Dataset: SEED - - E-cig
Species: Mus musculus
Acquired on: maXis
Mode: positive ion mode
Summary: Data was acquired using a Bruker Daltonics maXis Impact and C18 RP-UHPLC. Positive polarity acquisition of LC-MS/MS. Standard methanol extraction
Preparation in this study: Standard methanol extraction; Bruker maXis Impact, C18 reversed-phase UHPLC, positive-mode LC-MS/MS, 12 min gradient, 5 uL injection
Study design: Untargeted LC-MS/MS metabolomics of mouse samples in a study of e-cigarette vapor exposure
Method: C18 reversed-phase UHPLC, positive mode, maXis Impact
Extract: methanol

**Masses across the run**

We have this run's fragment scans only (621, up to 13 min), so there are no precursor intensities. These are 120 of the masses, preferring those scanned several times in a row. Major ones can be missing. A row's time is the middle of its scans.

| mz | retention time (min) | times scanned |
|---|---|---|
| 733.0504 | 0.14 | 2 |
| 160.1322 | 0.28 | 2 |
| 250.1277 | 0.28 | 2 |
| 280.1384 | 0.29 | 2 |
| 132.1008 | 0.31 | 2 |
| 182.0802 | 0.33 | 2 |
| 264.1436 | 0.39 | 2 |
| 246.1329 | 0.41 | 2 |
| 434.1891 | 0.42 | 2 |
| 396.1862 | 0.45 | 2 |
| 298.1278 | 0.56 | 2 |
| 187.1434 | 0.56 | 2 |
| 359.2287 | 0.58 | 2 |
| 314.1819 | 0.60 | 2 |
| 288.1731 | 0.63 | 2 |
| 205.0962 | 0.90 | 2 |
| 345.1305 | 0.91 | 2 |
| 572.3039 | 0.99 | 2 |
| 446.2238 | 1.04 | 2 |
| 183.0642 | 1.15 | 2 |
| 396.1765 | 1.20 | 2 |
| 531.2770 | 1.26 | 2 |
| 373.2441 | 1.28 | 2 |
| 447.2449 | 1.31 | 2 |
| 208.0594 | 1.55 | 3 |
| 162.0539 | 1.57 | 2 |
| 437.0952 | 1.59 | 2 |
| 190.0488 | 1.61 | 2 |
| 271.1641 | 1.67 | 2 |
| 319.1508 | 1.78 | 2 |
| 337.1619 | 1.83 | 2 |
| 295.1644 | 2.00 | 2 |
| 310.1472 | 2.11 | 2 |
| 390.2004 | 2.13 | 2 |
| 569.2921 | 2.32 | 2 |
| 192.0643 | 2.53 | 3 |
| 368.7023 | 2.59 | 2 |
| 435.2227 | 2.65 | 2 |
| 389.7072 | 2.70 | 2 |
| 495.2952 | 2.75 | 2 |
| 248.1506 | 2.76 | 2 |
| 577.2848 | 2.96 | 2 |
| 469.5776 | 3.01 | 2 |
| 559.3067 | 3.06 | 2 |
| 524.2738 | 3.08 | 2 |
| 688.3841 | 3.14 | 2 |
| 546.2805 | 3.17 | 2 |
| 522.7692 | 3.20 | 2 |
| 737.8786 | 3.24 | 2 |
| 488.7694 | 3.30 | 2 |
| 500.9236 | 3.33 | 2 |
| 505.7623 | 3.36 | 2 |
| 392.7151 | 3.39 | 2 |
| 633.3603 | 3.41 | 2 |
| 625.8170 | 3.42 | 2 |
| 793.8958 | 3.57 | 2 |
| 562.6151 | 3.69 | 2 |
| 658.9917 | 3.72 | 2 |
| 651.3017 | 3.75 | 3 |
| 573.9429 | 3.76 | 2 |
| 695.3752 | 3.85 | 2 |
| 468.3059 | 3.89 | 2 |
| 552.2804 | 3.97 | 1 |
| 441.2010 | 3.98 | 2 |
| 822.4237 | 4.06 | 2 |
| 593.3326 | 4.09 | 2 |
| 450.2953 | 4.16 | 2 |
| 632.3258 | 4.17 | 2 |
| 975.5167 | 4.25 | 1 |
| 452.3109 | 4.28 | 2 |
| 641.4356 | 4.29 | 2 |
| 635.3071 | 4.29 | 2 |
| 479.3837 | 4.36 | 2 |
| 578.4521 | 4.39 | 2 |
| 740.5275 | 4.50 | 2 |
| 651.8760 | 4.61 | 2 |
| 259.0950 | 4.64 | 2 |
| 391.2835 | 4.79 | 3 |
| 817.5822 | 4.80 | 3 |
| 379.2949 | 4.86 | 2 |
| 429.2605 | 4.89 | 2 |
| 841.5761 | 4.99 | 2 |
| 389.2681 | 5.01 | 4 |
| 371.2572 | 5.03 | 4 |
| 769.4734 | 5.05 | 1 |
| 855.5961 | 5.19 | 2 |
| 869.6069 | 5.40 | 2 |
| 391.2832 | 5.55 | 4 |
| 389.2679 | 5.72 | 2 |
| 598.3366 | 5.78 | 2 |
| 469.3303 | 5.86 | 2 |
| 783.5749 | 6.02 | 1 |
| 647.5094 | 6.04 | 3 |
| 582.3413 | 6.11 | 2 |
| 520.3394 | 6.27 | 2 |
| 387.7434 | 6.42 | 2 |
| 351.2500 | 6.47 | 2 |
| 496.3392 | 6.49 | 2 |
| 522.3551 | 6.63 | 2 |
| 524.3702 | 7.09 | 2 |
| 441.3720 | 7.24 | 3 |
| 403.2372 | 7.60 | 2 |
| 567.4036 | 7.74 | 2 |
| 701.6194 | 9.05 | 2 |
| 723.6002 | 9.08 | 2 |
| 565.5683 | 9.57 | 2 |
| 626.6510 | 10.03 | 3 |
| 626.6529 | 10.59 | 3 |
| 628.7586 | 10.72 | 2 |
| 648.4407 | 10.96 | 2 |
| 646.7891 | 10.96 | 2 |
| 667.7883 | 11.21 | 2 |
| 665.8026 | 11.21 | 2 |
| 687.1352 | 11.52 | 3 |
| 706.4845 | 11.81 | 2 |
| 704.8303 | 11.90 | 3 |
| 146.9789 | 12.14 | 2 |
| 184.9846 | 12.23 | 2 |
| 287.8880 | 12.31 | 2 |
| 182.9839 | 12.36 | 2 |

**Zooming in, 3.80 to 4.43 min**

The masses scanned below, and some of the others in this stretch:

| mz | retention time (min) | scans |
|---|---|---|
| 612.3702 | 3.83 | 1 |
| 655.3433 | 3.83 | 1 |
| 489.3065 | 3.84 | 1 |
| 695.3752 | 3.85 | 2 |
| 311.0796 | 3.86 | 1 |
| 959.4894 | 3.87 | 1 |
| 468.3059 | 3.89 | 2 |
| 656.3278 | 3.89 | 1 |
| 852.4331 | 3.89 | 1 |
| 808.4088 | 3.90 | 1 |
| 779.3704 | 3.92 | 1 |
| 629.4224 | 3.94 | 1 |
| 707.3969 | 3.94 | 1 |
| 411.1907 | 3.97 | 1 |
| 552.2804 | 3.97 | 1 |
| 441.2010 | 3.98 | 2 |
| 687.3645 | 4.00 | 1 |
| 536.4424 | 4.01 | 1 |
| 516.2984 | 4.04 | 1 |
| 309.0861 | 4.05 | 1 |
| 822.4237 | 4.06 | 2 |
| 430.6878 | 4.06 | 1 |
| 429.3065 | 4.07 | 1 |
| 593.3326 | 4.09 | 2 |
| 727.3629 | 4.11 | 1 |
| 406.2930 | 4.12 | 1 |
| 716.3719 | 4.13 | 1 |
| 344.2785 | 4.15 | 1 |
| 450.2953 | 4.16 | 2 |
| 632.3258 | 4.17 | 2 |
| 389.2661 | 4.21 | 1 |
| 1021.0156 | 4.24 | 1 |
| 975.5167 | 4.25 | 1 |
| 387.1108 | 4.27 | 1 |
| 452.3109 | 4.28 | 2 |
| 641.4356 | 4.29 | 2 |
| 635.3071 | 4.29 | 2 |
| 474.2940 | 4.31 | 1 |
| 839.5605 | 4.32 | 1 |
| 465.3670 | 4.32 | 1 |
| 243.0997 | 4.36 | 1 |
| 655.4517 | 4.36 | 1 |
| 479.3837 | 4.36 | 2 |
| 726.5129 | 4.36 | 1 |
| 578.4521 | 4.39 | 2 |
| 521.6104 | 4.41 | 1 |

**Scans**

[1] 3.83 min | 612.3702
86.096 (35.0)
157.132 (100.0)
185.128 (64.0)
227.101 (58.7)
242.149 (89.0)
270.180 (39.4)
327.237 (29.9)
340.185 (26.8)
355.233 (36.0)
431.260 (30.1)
Small ions: 86.096 C5H12N+. Often a marker: 86.096 (leucine or isoleucine immonium); isomers are possible.

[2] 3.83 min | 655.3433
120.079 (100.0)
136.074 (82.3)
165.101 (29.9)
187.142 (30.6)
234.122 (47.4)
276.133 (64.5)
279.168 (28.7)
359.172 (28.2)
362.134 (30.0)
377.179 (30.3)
Ion formula probably C33H47N6O8+.
Assigned peaks:
  377.179 C18H25N4O5+
  359.172 C23H23N2O2+
  279.168 C15H23N2O3+
  276.133 C14H18N3O3+
  234.122 C12H16N3O2+
  187.142 C9H19N2O2+
  165.101 C9H13N2O+
  136.074 C8H10NO+
  120.079 C8H10N+

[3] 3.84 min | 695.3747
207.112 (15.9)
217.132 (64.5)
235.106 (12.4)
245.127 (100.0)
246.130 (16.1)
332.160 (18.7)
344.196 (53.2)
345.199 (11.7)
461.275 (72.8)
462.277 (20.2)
Ion C36H51N6O8+, likely [M+H]+ of C36H50N6O8; structure open. Likely class: Polypeptides.
Possible structures for C36H50N6O8 [M+H]+ (probability):
  0.22 CC(NC(=O)C(N)Cc1ccc(O)cc1)C(=O)N1CCCC1C(=O)NC(Cc1ccccc1)C(=O)NC(C(=O)NC(C(=O)O)C(C)C)C(C)C (in silico)
  0.78 not listed
Assigned peaks:
  245.127 C14H17N2O2+
  235.106 C12H15N2O3+
  217.132 C13H17N2O+
  207.112 C11H15N2O2+

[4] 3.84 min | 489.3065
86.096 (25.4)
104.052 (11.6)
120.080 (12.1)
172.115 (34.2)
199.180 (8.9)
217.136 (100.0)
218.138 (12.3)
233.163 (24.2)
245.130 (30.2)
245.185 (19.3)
Ion C23H45N4O5S+, likely [M+H]+ of C23H44N4O5S; structure open.
Assigned peaks:
  245.185 C12H25N2O3+
  233.163 C14H21N2O+
  217.136 C10H21N2OS+
  199.180 C11H23N2O+
  172.115 C9H18NS+
  120.080 C8H10N+
  104.052 C4H10NS+
  86.096 C5H12N+

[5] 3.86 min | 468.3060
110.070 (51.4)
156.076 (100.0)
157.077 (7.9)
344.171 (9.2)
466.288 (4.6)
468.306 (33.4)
Ion C24H42N3O6+, likely [M+H]+ of C24H41N3O6; structure open. Likely class: Carboxylic acids and derivatives.
Assigned peaks:
  468.306 C24H42N3O6+ precursor
  156.076 C6H10N3O2+
  110.070 C5H8N3+

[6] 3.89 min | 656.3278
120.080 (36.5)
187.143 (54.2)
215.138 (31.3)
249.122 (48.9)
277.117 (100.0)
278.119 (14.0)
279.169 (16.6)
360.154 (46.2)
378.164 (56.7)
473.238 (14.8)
Ion C33H46N5O9+, likely [M+H]+ of C33H45N5O9; structure open. Likely class: Carboxylic acids and derivatives.
Possible structures for C33H45N5O9 [M+H]+ (probability):
  0.12 CCC(C)C(NC(=O)C(NC(=O)C(CCC(=O)O)NC(=O)C(N)Cc1ccccc1)C(C)O)C(=O)NC(Cc1ccccc1)C(=O)O (in silico)
  0.07 CC(C)CC(NC(=O)C(NC(=O)C(CCC(=O)O)NC(=O)C(N)Cc1ccccc1)C(C)O)C(=O)NC(Cc1ccccc1)C(=O)O (in silico)
  0.81 not listed
Assigned peaks:
  279.169 C15H23N2O3+
  277.117 C14H17N2O4+
  249.122 C13H17N2O3+
  215.138 C10H19N2O3+
  187.143 C9H19N2O2+
  120.080 C8H10N+

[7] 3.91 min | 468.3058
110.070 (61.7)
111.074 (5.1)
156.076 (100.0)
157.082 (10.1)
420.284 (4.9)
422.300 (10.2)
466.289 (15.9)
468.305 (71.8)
Ion C24H42N3O6+, likely [M+H]+ of C24H41N3O6; structure open. Likely class: Carboxylic acids and derivatives. A better scan would help confirm this.
Assigned peaks:
  468.305 C24H42N3O6+ precursor
  422.300 C23H40N3O4+ (CH2O2 lost)
  420.284 C23H38N3O4+ (CH4O2 lost)
  156.076 C6H10N3O2+
  110.070 C5H8N3+

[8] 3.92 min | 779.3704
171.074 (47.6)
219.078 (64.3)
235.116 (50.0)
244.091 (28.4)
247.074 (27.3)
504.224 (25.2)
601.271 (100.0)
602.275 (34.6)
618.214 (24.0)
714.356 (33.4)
Not annotated.

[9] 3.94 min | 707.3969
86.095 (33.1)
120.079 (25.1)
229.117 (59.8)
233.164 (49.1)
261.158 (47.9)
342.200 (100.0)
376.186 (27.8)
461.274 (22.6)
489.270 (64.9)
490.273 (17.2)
Ion C34H55N6O10+, likely [M+H]+ of C34H54N6O10; structure open.
Assigned peaks:
  489.270 C25H37N4O6+
  342.200 C16H28N3O5+
  261.158 C15H21N2O2+
  233.164 C14H21N2O+
  120.079 C8H10N+
  86.095 C5H12N+

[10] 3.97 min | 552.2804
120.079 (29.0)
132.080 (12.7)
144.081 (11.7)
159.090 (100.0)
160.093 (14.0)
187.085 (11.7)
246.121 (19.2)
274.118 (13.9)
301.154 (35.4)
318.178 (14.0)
Ion C29H38N5O6+, likely [M+H]+ of C29H37N5O6; structure open. Likely class: Polypeptides.
Assigned peaks:
  318.178 C17H24N3O3+
  246.121 C13H16N3O2+
  187.085 C11H11N2O+
  159.090 C10H11N2+
  144.081 C10H10N+
  132.080 C9H10N+
  120.079 C8H10N+

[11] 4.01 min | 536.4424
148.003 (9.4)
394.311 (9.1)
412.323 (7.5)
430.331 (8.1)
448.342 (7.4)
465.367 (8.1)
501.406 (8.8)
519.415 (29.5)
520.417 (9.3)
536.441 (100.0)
Ion C31H58N3O4+, likely [M+H]+ of C31H57N3O4; structure open. Likely class: Steroids and steroid derivatives.
Possible structures for C31H57N3O4 [M+H]+ (probability):
  0.11 CC(CCC(=O)NCCCNCCCCN)C1CCC2C3C(O)C(O)C4CC(O)CCC4(C)C3CCC12C (in silico)
  0.03 Spermidine-CA, CC(CCC(=O)NCCCNCCCCN)C1CCC2C3C(O)CC4CC(O)CCC4(C)C3CC(O)C12C (in silico)
  0.86 not listed
Assigned peaks:
  536.441 C31H58N3O4+ precursor
  519.415 C31H55N2O4+ (NH3 lost)
  465.367 C27H49N2O4+ (C4H9N lost)
  448.342 C27H46NO4+ (C4H12N2 lost)

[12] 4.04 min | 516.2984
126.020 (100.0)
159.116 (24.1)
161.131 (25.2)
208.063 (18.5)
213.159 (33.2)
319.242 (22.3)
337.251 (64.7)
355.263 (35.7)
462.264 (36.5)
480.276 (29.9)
C26H45NO7S, [M+H]+: taurohyocholic acid or an isomer (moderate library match). CC(CCC(=O)NCCS(=O)(=O)O)C1CCC2C3C(O)C(O)C4CC(O)CCC4(C)C3CCC12C. Compound class: Lipids and lipid-like molecules / Steroids and steroid derivatives.
Assigned peaks:
  480.276 C26H42NO5S+ (2 H2O lost)
  462.264 C26H40NO4S+ (3 H2O lost)
  208.063 C7H14NO4S+
  161.131 C12H17+
  159.116 C12H15+
  126.020 C2H8NO3S+

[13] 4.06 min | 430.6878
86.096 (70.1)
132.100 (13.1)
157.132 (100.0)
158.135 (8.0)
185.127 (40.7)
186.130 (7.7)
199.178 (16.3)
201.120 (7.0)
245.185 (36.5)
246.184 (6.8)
Small ions: 86.096 C5H12N+. Often a marker: 86.096 (leucine or isoleucine immonium); isomers are possible.

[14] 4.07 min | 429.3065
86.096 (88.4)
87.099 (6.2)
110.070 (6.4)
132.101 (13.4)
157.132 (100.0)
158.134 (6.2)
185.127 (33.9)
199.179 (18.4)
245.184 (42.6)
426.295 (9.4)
Ion C21H41N4O5+, likely [M+H]+ of C21H40N4O5; structure open. Likely class: Polypeptides.
Assigned peaks:
  245.184 C12H25N2O3+ (C9H16N2O2 lost)
  199.179 C11H23N2O+
  185.127 C9H17N2O2+
  157.132 C8H17N2O+
  132.101 C6H14NO2+
  110.070 C5H8N3+
  86.096 C5H12N+

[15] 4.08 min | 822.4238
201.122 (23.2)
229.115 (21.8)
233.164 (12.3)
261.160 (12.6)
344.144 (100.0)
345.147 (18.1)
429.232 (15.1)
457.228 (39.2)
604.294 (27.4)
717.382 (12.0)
Ion C38H60N7O13+, likely [M+H]+ of C38H59N7O13; structure open.
Assigned peaks:
  261.160 C20H21+
  233.164 C14H21N2O+
  229.115 C10H17N2O4+
  201.122 C9H17N2O3+

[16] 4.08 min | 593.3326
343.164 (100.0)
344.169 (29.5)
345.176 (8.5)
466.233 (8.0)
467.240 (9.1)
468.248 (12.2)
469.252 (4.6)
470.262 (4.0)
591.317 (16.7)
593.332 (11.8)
Ion C33H45N4O6+, likely [M+H]+ of C33H44N4O6; structure open. Likely class: Tetrapyrroles and derivatives.
Possible structures for C33H44N4O6 [M+H]+ (probability):
  0.12 CCC1=C(C)C(=O)NC1CC1=NC(=Cc2[nH]c(CC3NC(=O)C(CC)C3C)c(C)c2CCC(=O)O)C(CCC(=O)O)=C1C (in silico)
  0.04 CCC=C(C)C(Cc1[nH]c(C=C2N=C(CC3NC(=O)C(C)=C3CC)C(C)=C2CCC(=O)O)c(CCC(=O)O)c1C)NC=O
  0.84 not listed
Assigned peaks:
  593.332 C33H45N4O6+ precursor
  467.240 C28H35O6+ (C5H10N4 lost)

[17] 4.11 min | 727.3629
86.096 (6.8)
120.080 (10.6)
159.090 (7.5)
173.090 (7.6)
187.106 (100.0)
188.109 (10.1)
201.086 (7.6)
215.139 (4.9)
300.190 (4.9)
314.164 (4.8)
Small ions: 120.080 C8H10N+, 86.096 C5H12N+.

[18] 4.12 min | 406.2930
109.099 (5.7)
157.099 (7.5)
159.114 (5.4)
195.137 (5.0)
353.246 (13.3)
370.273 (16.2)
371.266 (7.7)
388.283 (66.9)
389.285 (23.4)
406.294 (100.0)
Ion C24H40NO4+, likely [M+H]+ of C24H39NO4; structure open. Likely class: Steroids and steroid derivatives.
Possible structures for C24H39NO4 [M+H]+ (probability):
  0.13 CC(CCC(=O)O)C1CCC2C3C(=NO)CC4CC(O)CCC4(C)C3CCC12C
  0.10 CC(CCC(=O)O)C1CCC2C3NC(=O)CC4CC(O)CCC4(C)C3CCC12C
  0.06 CC(CCC(=O)O)C1CCC2C3CCC4CC(O)CCC4(C)C3CC(=O)NC12C
  0.06 CC(CCC(=O)O)C1CCC2C3C(N)C(=O)C4CC(O)CCC4(C)C3CCC12C (in silico)
  0.04 CC(CCC(=O)O)C1CCC2C1(C)CCC1C3(C)CCC(O)CC3CC(=O)C12N
  0.61 not listed
Assigned peaks:
  406.294 C24H40NO4+ precursor
  388.283 C24H38NO3+ (H2O lost)
  370.273 C24H36NO2+ (2 H2O lost)
  353.246 C24H33O2+ (2 H2O + NH3 lost)
  195.137 C12H19O2+
  159.114 C12H15+
  157.099 C12H13+
  109.099 C8H13+

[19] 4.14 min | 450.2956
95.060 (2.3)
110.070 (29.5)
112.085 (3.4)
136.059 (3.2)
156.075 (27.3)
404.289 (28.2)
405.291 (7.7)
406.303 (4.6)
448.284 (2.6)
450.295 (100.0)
Level 3: related to FA 18:2 amide of histidine, with +O2 (+31.9898 Da). 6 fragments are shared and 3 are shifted. Likely C24H39N3O5, observed as [M+H]+. Treat the relationship as a lead only.
Assigned peaks:
  450.295 C24H40N3O5+ precursor
  404.289 C23H38N3O3+ (CH2O2 lost)
  156.075 C6H10N3O2+
  112.085 C5H10N3+
  110.070 C5H8N3+
  95.060 C5H7N2+

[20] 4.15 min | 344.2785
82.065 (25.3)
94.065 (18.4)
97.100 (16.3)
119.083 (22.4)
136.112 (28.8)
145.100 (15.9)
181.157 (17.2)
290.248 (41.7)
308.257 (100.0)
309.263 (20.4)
Ion formula probably C19H38NO4+.
Assigned peaks:
  308.257 C19H34NO2+ (2 H2O lost)
  290.248 C19H32NO+ (3 H2O lost)
  181.157 C12H21O+ (C7H17NO3 lost)
  145.100 C11H13+
  136.112 C9H14N+
  119.083 C9H11+
  97.100 C7H13+
  94.065 C6H8N+
  82.065 C5H8N+

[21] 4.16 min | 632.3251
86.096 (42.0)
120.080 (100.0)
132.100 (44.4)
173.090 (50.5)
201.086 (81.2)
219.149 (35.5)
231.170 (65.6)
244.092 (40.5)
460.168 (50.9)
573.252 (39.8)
Mass differences fit C3H9N to 573.252. Small ions: 120.080 C8H10N+, 86.096 C5H12N+. Often a marker: 120.080 (phenylalanine immonium), 86.096 (leucine or isoleucine immonium); isomers are possible.

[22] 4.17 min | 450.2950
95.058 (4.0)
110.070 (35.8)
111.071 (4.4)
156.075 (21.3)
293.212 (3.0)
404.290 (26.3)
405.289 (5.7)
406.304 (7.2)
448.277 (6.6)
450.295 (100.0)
Ion C24H40N3O5+, likely [M+H]+ of C24H39N3O5; structure open. Likely class: Carboxylic acids and derivatives.
Assigned peaks:
  450.295 C24H40N3O5+ precursor
  406.304 C23H40N3O3+ (CO2 lost)
  404.290 C23H38N3O3+ (CH2O2 lost)
  156.075 C6H10N3O2+
  110.070 C5H8N3+
  95.058 C5H7N2+

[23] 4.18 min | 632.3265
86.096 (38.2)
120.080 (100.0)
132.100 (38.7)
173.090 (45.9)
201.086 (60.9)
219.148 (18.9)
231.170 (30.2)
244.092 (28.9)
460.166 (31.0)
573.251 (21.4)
Mass differences fit C3H9N to 573.251. Small ions: 120.080 C8H10N+, 86.096 C5H12N+. Often a marker: 120.080 (phenylalanine immonium), 86.096 (leucine or isoleucine immonium); isomers are possible.

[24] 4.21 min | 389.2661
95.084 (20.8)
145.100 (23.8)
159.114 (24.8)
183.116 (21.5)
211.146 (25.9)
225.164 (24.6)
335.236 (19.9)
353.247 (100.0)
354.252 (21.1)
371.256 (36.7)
Neutral formula C24H40O6 ([M+H-2H2O]+); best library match 3alpha,6beta,7beta,12alpha-Tetrahydroxy-5beta-cholan-24-oic Acid, SMILES OC1CCC2(C)C(C1)C(O)C(O)C1C2CC(O)C2(C)C(C(C)CCC(=O)O)CCC12. Class: Lipids and lipid-like molecules / Steroids and steroid derivatives.
Assigned peaks:
  371.256 C24H35O3+ (H2O lost)
  353.247 C24H33O2+ (2 H2O lost)
  335.236 C24H31O+ (3 H2O lost)
  225.164 C17H21+ (C7H16O4 lost)
  211.146 C16H19+ (C8H18O4 lost)
  183.116 C14H15+
  145.100 C11H13+
  95.084 C7H11+

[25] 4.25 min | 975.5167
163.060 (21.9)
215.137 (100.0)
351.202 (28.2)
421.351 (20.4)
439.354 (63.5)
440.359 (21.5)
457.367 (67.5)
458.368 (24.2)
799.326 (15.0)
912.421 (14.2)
Ion formula probably C48H79O20+.
Assigned peaks:
  457.367 C30H49O3+
  439.354 C30H47O2+
  421.351 C23H49O6+
  163.060 C6H11O5+

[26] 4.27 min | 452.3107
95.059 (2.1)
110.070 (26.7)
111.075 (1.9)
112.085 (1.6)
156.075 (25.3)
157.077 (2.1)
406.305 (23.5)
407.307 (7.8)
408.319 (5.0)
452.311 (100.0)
Level 3: related to FA 18:2 amide of histidine, with +H2O2 (+34.0055 Da). (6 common, 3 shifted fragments) Formula C24H41N3O5, [M+H]+. Likely change: two hydroxyls across a double bond. Treat the relationship as a lead only.
Assigned peaks:
  452.311 C24H42N3O5+ precursor
  406.305 C23H40N3O3+ (CH2O2 lost)
  156.075 C6H10N3O2+
  112.085 C5H10N3+
  110.070 C5H8N3+
  95.059 C5H7N2+

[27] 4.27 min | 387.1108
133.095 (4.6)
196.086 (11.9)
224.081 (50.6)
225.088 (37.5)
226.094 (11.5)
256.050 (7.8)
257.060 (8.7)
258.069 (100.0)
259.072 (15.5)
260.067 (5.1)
Tentative formulas, best first: C18H19N4O4S+ 0.29. Mass differences fit C5H7NO3 to 258.069.

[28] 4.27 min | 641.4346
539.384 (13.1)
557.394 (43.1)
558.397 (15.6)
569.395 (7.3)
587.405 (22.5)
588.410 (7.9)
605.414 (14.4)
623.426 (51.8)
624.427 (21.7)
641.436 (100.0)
Tentative formulas, best first: C34H61N2O9+ 0.28. Mass differences fit 2 H2O to 605.414.

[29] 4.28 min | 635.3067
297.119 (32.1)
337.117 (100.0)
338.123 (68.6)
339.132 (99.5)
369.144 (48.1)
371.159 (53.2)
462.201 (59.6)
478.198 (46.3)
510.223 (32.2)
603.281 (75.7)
Ion C34H43N4O8+, likely [M+H]+ of C34H42N4O8; structure open. Likely class: Tetrapyrroles and derivatives.
Possible structures for C34H42N4O8 [M+H]+ (probability):
  0.21 CCC1=C(C)C(Cc2[nH]c(C3c4[nH]c(CC5NC(=O)C(C)=C5CCO)c(C)c4C(=O)C3C(=O)OC)c(CCC(=O)O)c2C)NC1=O (in silico)
  0.79 not listed
Assigned peaks:
  603.281 C33H39N4O7+ (CH4O lost)
  338.123 C16H20NO7+

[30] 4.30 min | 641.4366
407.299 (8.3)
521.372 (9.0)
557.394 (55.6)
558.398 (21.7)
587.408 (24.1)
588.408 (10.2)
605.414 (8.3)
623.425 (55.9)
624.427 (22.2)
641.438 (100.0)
Tentative formulas, best first: C34H61N2O9+ 0.22. Mass differences fit H2O to 623.425, 2 H2O to 605.414.

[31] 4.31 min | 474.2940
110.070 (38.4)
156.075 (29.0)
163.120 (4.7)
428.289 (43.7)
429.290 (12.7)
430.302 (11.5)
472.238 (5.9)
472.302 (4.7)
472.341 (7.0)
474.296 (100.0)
Appears at about the same time as scan 26, and the two masses fit one molecule, C24H41N3O5, as [M+H]+ there and [M+Na]+ here. Without that clue: Ion formula probably C26H40N3O5+. A better scan would help confirm this.
Assigned peaks:
  474.296 C26H40N3O5+ precursor
  430.302 C25H40N3O3+ (CO2 lost)
  428.289 C25H38N3O3+ (CH2O2 lost)
  156.075 C6H10N3O2+
  110.070 C5H8N3+

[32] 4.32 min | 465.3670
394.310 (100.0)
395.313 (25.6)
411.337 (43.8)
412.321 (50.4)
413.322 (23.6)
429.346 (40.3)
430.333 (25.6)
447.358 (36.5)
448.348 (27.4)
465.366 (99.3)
1,3-diaminopropane-CA, CC(CCC(=O)NCCCN)C1CCC2C3C(O)CC4CC(O)CCC4(C)C3CC(O)C12C or a close isomer (C27H48N2O4, [M+H]+). Likely class: Steroids and steroid derivatives.
Possible structures for C27H48N2O4 [M+H]+ (probability):
  0.36 1,3-diaminopropane-CA, CC(CCC(=O)NCCCN)C1CCC2C3C(O)CC4CC(O)CCC4(C)C3CC(O)C12C
  0.03 CC(CCC(=O)NCCCN)C1CCC2C3C(O)C(O)C4CC(O)CCC4(C)C3CCC12C (in silico)
  0.61 not listed
Assigned peaks:
  465.366 C27H49N2O4+ precursor
  447.358 C27H47N2O3+ (H2O lost)
  429.346 C27H45N2O2+ (2 H2O lost)
  411.337 C27H43N2O+ (3 H2O lost)
  394.310 C27H40NO+

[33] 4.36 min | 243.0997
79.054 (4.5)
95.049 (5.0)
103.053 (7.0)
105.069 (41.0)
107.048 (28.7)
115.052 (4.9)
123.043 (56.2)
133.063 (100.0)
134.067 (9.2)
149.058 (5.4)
[M+H]+, C15H14O3, Oc1ccc(C2COc3cc(O)ccc3C2)cc1, Equol [level 2]. Class: Phenylpropanoids and polyketides / Isoflavonoids.
Assigned peaks:
  149.058 C9H9O2+ from *C1COc2cc(O)ccc2C1
  133.063 C9H9O+ (C6H6O2 lost)
  123.043 C7H7O2+ (C8H8O lost)
  115.052 C9H7+ (C6H8O3 lost)
  107.048 C7H7O+ hydroxybenzyl
  105.069 C8H9+ (C7H6O3 lost)
  103.053 C8H7+ (C7H8O3 lost)
  79.054 C6H7+ (C9H8O3 lost)

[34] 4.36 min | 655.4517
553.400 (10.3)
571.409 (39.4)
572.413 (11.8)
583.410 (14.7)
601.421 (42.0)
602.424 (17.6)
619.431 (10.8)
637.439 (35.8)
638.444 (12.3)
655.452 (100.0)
Tentative formulas, best first: C35H63N2O9+ 0.65. If right, neutral C35H62N2O9, [M+H]+. If C35H63N2O9+: fragments: 637.439 C35H61N2O8+, 619.431 C35H59N2O7+, 583.410 C35H55N2O5+, 571.409 C34H55N2O5+. Mass differences fit H2O to 637.439, 2 H2O to 619.431, 3 H2O to 601.421.

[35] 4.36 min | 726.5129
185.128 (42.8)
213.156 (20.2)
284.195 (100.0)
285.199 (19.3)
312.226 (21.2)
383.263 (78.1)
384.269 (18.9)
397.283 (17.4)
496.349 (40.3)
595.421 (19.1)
Ion C36H68N7O8+, likely [M+H]+ of C36H67N7O8; structure open. Likely class: Carboxylic acids and derivatives.
Assigned peaks:
  496.349 C25H46N5O5+
  312.226 C16H30N3O3+
  284.195 C14H26N3O3+
  185.128 C9H17N2O2+

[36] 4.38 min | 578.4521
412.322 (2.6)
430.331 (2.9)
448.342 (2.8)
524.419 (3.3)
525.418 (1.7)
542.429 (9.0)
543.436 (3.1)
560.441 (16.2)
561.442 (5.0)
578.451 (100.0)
Ion C33H60N3O5+, likely [M+H]+ of C33H59N3O5; structure open. Likely class: Steroids and steroid derivatives.
Possible structures for C33H59N3O5 [M+H]+ (probability):
  0.25 CC(=O)NCCCCNCCCNC(=O)CCC(C)C1CCC2C3C(O)C(O)C4CC(O)CCC4(C)C3CCC12C
  0.17 N-acetyl-spermidine-CA, CC(=O)NCCCCNCCCNC(=O)CCC(C)C1CCC2C3C(O)CC4CC(O)CCC4(C)C3CC(O)C12C
  0.11 CC(=O)NCCCNCCCCNC(=O)CCC(C)C1CCC2C3C(O)CC4CC(O)CCC4(C)C3CC(O)C12C (in silico)
  0.47 not listed
Assigned peaks:
  578.451 C33H60N3O5+ precursor
  560.441 C33H58N3O4+ (H2O lost)
  542.429 C33H56N3O3+ (2 H2O lost)
  525.418 C30H57N2O5+ (C3H3N lost)
  524.419 C33H54N3O2+ (3 H2O lost)

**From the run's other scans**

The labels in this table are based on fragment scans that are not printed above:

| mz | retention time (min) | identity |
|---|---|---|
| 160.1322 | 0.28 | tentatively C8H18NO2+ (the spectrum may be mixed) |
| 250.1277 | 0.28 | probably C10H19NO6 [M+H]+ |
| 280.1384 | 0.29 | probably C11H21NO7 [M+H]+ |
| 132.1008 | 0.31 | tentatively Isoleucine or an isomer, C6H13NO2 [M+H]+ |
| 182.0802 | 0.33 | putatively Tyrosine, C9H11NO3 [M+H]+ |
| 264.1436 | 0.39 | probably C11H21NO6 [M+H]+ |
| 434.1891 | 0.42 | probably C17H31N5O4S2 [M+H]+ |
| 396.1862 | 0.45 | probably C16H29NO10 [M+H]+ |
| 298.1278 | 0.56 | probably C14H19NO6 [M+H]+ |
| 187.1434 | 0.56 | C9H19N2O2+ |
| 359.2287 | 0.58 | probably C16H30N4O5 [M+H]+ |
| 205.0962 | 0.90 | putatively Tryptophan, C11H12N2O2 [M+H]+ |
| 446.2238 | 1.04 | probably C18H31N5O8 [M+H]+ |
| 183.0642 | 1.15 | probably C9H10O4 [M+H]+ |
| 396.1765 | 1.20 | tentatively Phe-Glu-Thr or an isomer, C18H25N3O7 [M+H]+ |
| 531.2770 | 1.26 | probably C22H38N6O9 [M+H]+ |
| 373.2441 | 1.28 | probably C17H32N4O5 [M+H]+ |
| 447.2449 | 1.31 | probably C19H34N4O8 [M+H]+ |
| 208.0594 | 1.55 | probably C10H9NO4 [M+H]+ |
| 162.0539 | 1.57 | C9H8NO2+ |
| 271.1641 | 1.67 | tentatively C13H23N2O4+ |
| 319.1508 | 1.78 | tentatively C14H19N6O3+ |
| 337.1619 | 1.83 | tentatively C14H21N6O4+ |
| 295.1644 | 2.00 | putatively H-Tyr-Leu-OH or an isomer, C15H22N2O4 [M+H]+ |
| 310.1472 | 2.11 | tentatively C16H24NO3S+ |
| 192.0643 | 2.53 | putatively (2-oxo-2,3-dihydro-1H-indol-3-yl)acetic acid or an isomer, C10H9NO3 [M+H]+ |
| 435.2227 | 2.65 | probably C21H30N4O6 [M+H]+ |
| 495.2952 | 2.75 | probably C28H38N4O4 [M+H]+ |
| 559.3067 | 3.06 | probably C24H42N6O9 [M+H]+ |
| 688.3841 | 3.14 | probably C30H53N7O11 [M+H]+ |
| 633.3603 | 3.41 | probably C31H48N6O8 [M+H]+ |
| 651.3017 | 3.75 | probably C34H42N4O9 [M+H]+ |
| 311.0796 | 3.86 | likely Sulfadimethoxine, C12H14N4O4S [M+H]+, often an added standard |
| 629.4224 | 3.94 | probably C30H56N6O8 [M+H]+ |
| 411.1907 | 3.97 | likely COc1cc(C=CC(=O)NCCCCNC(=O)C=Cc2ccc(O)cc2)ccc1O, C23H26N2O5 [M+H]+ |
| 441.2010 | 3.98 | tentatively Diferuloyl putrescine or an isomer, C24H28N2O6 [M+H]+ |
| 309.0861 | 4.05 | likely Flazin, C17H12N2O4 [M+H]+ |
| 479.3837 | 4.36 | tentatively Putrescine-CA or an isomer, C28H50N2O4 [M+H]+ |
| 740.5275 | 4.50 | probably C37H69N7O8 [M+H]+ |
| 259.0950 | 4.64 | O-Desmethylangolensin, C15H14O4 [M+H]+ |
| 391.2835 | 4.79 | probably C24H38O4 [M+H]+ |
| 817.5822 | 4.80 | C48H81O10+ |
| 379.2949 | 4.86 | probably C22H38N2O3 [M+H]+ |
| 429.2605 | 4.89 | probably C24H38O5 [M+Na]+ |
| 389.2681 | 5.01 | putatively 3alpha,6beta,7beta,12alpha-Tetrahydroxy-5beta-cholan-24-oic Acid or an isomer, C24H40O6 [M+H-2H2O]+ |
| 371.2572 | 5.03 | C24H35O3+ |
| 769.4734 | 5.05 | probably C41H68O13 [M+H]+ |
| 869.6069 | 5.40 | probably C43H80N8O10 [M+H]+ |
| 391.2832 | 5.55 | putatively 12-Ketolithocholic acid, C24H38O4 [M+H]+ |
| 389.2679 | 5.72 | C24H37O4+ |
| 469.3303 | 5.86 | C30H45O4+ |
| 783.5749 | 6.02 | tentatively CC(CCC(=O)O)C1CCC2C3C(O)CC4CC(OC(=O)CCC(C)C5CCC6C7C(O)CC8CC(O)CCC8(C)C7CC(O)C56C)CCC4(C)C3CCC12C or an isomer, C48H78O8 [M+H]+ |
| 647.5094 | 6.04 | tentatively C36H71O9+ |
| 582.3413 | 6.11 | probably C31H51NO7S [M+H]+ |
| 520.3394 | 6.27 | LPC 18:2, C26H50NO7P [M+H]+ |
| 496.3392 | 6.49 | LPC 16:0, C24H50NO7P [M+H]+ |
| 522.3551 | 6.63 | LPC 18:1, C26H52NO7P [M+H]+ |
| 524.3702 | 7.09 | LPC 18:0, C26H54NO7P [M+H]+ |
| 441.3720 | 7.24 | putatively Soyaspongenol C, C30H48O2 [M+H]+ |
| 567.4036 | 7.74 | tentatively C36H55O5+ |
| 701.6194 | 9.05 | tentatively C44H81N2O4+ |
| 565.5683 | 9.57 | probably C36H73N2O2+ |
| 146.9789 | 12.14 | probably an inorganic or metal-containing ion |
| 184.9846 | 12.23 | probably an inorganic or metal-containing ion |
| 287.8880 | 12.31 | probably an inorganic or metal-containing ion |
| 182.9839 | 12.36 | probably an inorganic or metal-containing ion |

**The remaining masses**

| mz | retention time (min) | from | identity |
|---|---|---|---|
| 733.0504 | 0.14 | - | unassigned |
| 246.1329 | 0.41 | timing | probably [M+H-H2O]+ of the molecule that gives 264.1436 (C11H21NO6) |
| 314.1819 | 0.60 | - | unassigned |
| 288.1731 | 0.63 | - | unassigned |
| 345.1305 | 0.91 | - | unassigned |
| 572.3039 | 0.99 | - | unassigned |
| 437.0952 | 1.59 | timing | probably [2M+Na]+ of the molecule that gives 208.0594 (C10H9NO4) |
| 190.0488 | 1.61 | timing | probably [M+H-H2O]+ of the molecule that gives 208.0594 (C10H9NO4) |
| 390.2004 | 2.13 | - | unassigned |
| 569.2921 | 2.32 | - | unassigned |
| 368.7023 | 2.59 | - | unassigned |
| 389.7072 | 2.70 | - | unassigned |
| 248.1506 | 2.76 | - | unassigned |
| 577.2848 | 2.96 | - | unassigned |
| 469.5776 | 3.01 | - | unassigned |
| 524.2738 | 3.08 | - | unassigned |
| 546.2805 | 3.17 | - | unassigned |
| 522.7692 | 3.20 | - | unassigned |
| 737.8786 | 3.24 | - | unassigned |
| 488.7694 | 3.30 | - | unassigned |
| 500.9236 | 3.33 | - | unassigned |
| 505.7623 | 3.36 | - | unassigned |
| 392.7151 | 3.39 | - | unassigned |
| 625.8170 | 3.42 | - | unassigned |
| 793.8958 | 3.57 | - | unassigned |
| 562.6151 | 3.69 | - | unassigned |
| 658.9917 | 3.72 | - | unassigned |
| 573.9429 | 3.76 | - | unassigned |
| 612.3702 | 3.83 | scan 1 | unassigned |
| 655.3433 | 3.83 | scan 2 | tentatively C33H47N6O8+ |
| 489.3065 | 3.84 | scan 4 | probably C23H44N4O5S [M+H]+ |
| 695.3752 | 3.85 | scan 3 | probably C36H50N6O8 [M+H]+ |
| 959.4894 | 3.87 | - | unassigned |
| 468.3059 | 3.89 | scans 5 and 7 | probably C24H41N3O6 [M+H]+ |
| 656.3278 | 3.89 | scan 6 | probably C33H45N5O9 [M+H]+ |
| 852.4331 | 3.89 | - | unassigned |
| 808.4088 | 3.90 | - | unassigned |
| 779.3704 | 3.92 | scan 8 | unassigned |
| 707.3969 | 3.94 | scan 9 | probably C34H54N6O10 [M+H]+ |
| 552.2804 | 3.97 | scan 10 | probably C29H37N5O6 [M+H]+ |
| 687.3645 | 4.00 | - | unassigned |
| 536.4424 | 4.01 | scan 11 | probably C31H57N3O4 [M+H]+ |
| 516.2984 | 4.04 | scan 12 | tentatively taurohyocholic acid or an isomer, C26H45NO7S [M+H]+ |
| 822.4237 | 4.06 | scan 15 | probably C38H59N7O13 [M+H]+ |
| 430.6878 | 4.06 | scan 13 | unassigned |
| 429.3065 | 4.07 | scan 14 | probably C21H40N4O5 [M+H]+ |
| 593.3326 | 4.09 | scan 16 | probably C33H44N4O6 [M+H]+ |
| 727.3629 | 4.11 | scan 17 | unassigned |
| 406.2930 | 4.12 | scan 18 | probably C24H39NO4 [M+H]+ |
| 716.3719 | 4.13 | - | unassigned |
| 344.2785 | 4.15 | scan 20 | tentatively C19H38NO4+ |
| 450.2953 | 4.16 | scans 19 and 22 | probably C24H39N3O5 [M+H]+ |
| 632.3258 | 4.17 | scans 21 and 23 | unassigned |
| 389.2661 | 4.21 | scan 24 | putatively 3alpha,6beta,7beta,12alpha-Tetrahydroxy-5beta-cholan-24-oic Acid, C24H40O6 [M+H-2H2O]+ |
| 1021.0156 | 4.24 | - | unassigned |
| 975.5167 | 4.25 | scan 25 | tentatively C48H79O20+ |
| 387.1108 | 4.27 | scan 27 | unassigned |
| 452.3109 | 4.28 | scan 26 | probably C24H41N3O5 [M+H]+ |
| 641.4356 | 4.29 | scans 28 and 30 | unassigned |
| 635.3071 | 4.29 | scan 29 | probably C34H42N4O8 [M+H]+ |
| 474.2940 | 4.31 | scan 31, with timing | tentatively C26H40N3O5+, though it may just be [M+Na]+ of the molecule that gives 452.3109 (C24H41N3O5) |
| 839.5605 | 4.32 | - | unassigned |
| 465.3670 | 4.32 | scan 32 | 1,3-diaminopropane-CA or an isomer, C27H48N2O4 [M+H]+ |
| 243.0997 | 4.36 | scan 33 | putatively Equol, C15H14O3 [M+H]+ |
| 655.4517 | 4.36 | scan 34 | unassigned |
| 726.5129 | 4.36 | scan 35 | probably C36H67N7O8 [M+H]+ |
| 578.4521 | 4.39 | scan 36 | probably C33H59N3O5 [M+H]+ |
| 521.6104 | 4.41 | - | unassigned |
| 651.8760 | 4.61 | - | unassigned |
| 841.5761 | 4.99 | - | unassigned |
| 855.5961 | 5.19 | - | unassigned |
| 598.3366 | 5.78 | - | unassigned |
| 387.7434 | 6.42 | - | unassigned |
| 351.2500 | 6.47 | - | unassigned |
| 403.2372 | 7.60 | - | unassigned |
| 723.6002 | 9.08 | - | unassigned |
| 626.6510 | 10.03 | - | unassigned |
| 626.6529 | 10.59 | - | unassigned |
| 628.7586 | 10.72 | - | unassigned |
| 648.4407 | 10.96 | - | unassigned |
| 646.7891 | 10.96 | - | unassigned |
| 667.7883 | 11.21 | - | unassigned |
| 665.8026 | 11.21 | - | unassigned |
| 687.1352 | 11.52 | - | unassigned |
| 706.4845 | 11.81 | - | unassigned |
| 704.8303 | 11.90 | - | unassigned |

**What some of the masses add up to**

- At 0.39 min, 2 masses probably come from one molecule, C11H21NO6: 264.1436 [M+H]+ and 246.1329 [M+H-H2O]+.
- At 1.55 min, 3 masses probably come from one molecule, C10H9NO4: 208.0594 [M+H]+, 190.0488 [M+H-H2O]+ and 437.0952 [2M+Na]+.